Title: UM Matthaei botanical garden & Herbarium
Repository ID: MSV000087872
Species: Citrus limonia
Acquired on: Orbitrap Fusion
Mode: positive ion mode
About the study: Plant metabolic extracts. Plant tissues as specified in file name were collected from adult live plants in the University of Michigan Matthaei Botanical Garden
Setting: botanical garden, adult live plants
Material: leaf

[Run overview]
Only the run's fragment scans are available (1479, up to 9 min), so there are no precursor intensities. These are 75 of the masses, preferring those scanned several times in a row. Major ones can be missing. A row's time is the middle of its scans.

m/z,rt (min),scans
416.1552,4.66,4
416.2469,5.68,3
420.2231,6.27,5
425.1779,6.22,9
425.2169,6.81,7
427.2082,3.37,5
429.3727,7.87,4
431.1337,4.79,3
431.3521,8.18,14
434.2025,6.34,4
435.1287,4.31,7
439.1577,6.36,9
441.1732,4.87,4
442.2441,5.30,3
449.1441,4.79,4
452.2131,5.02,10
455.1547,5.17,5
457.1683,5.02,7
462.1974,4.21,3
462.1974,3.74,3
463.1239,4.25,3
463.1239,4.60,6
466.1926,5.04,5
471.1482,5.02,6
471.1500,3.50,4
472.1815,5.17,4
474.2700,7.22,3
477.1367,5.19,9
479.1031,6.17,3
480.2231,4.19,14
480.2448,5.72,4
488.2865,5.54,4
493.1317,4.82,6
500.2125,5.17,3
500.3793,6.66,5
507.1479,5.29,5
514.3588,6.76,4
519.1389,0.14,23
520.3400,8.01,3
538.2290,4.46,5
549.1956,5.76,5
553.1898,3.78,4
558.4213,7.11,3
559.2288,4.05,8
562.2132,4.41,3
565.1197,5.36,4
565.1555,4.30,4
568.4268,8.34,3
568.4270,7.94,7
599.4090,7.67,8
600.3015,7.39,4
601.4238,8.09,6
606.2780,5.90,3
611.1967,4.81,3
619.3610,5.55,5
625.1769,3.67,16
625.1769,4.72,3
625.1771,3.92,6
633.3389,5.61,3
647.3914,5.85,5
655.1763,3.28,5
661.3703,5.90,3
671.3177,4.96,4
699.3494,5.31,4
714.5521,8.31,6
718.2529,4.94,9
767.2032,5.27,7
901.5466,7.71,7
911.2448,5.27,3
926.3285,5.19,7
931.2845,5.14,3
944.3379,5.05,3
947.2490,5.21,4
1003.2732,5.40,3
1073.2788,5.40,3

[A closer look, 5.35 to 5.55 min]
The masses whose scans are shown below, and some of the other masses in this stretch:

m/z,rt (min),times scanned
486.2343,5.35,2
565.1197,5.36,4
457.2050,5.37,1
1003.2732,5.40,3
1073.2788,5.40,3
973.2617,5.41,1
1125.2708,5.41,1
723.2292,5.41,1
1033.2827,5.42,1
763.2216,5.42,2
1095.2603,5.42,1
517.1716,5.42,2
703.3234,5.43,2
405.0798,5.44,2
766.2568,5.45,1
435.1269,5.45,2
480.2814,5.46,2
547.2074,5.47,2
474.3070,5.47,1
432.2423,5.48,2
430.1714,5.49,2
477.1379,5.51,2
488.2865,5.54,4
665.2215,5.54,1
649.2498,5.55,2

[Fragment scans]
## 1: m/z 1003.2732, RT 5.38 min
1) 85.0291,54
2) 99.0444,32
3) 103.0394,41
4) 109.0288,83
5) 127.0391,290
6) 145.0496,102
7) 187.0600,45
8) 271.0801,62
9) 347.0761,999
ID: Fragments with one fitting formula: 145.0496 C6H9O4+, 127.0391 C6H7O3+, 109.0288 C6H5O2+.

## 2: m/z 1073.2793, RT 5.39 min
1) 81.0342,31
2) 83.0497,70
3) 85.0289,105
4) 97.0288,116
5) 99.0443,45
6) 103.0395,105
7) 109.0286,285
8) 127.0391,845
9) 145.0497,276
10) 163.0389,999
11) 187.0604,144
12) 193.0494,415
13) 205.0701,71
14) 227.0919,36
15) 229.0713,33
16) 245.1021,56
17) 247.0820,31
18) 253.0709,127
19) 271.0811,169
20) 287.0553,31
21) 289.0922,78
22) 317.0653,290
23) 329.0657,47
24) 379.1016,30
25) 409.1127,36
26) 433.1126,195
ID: Fragments with one fitting formula: 145.0497 C6H9O4+, 127.0391 C6H7O3+, 109.0286 C6H5O2+, 97.0288 C5H5O2+, 85.0289 C4H5O2+.

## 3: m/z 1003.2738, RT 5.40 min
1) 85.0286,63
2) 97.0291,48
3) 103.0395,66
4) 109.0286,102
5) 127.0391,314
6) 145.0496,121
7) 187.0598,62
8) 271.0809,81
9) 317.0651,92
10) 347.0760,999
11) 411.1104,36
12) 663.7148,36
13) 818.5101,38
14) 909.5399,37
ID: Fragments with one fitting formula: 145.0496 C6H9O4+, 127.0391 C6H7O3+, 109.0286 C6H5O2+, 103.0395 C4H7O3+, 85.0286 C4H5O2+.

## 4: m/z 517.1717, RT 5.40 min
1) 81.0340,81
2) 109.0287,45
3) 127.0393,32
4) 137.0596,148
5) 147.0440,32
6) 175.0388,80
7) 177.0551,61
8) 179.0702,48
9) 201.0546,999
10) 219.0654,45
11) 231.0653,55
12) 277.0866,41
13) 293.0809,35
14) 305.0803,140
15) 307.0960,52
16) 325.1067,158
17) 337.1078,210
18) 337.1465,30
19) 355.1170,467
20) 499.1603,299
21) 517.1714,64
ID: Assigned ions: 499.1603 C26H27O10+, 355.1170 C20H19O6+, 201.0546 C12H9O3+. Composition C26H29O11+; not identified further. Confidence 1.00.

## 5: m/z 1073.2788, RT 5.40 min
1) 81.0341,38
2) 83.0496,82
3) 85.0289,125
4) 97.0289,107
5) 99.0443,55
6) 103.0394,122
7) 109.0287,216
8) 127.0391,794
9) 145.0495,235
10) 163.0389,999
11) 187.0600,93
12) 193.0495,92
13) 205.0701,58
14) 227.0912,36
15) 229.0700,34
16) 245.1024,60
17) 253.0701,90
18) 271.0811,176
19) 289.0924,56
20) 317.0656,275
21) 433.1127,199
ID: Fragments with one fitting formula: 127.0391 C6H7O3+, 109.0287 C6H5O2+, 103.0394 C4H7O3+, 97.0289 C5H5O2+, 85.0289 C4H5O2+.

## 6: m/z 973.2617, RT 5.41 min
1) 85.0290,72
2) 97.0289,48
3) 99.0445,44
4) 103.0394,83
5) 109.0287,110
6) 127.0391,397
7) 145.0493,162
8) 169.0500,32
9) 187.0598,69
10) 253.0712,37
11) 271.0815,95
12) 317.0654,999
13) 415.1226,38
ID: Assigned ions: 317.0654 C16H13O7+, 127.0391 C6H7O3+. Ion C45H49O24+, likely [M+H-2H2O]+ of C45H52O26; structure open. Confidence 0.74.

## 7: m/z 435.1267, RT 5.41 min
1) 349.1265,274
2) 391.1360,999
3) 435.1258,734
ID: Assigned ions: 391.1360 C18H24NaO8+, 349.1265 C16H22NaO7+. Best ion formula, uncertain: C19H24NaO10+. Confidence 0.75.

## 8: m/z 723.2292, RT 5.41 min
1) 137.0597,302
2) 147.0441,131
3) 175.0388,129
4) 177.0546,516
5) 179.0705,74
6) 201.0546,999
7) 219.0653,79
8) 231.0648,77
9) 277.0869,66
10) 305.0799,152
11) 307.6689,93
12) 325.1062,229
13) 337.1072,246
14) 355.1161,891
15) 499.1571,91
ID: Peaks explained: 201.0546 C12H9O3+, 177.0546 C10H9O3+, 137.0597 C8H9O2+. Best ion formula, uncertain: C37H39O15+. Confidence 0.79.

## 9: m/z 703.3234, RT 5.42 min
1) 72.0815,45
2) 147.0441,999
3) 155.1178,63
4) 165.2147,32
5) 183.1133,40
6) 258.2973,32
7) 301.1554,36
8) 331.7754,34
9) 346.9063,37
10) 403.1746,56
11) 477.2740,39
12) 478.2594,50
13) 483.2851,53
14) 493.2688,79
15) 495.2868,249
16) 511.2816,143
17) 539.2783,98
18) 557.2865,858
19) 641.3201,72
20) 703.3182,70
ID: Formula candidates: C39H47N2O10+ 0.15. Fragments with one fitting formula: 155.1178 C8H15N2O+.

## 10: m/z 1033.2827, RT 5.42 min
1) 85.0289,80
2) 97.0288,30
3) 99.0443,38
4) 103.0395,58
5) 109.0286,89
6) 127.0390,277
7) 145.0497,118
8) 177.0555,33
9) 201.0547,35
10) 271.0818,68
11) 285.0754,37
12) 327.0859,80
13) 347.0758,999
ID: Fragments with one fitting formula: 145.0497 C6H9O4+, 127.0390 C6H7O3+, 109.0286 C6H5O2+, 103.0395 C4H7O3+, 85.0289 C4H5O2+.

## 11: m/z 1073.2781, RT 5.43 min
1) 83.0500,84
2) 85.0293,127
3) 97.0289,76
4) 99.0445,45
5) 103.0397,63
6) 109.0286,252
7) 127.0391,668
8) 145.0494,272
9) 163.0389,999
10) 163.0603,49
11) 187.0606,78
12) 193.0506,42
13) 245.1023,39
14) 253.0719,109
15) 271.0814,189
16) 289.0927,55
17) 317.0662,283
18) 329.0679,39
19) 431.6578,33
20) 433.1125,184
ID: Fragments with one fitting formula: 127.0391 C6H7O3+, 109.0286 C6H5O2+, 97.0289 C5H5O2+.

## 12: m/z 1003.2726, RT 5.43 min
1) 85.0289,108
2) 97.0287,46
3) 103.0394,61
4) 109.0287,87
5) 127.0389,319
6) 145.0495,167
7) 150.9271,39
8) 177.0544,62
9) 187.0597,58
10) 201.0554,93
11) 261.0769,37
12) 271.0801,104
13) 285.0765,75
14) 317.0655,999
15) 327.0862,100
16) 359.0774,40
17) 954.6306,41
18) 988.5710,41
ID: Fragments with one fitting formula: 145.0495 C6H9O4+, 127.0389 C6H7O3+, 109.0287 C6H5O2+, 103.0394 C4H7O3+, 85.0289 C4H5O2+.

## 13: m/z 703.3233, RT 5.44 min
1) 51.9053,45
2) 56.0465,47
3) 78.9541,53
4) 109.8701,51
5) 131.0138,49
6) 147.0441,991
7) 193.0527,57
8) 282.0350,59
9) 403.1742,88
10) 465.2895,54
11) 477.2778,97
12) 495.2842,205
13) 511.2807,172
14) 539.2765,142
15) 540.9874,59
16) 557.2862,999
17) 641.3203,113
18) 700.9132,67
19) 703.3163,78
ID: Formula candidates: C40H51N2O5S2+ 0.51; C39H47N2O10+ 0.11. If right, neutral C40H50N2O5S2, [M+H]+. If C40H51N2O5S2+: fragments: 511.2807 C30H43N2OS2+, 495.2842 C33H39N2S+, 147.0441 C9H7O2+.

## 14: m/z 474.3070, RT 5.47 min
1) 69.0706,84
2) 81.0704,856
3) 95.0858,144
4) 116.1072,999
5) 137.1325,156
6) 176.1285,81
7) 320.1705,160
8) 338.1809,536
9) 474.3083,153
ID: Formula candidates: C24H44NO8+ 0.79. If C24H44NO8+: fragments: 338.1809 C14H28NO8+, 320.1705 C14H26NO7+, 137.1325 C10H17+, 81.0704 C6H9+.

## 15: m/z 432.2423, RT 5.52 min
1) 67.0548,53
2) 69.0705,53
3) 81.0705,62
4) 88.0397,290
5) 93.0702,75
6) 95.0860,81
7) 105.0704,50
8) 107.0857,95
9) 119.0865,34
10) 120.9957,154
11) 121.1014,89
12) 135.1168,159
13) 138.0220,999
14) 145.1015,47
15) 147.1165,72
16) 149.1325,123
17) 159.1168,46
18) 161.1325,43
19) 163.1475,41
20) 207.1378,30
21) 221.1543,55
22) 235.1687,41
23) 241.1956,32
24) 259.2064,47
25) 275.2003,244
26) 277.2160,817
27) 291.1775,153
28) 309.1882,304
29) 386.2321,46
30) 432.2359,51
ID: Formula candidates: C21H38NO6S+ 0.34. Fragments with one fitting formula: 149.1325 C11H17+, 135.1168 C10H15+, 121.1014 C9H13+, 107.0857 C8H11+, 88.0397 C3H6NO2+.

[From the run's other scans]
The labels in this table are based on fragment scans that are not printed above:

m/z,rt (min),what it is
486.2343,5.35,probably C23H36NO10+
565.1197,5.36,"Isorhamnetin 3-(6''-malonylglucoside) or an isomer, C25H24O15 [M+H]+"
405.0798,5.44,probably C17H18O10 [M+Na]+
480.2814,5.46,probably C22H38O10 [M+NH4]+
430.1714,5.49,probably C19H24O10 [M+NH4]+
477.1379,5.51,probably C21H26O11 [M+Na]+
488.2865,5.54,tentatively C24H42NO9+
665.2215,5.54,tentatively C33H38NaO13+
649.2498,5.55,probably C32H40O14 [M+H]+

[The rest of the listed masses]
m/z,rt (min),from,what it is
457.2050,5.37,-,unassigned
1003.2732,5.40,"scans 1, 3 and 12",unassigned
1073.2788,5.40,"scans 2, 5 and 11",unassigned
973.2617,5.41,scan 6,probably C45H52O26 [M+H-2H2O]+
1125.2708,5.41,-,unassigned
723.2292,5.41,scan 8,tentatively C37H39O15+
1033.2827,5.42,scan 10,unassigned
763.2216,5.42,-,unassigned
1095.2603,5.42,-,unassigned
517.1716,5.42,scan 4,C26H29O11+
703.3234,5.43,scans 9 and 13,unassigned
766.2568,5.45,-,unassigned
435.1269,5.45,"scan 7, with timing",probably [M+Na]+ of the molecule that gives 430.1714 (C19H24O10)
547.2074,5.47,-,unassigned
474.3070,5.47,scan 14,unassigned
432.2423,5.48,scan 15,unassigned

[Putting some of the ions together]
- At 5.49 min, 2 masses probably come from one molecule, C19H24O10: 430.1714 [M+NH4]+ and 435.1269 [M+Na]+.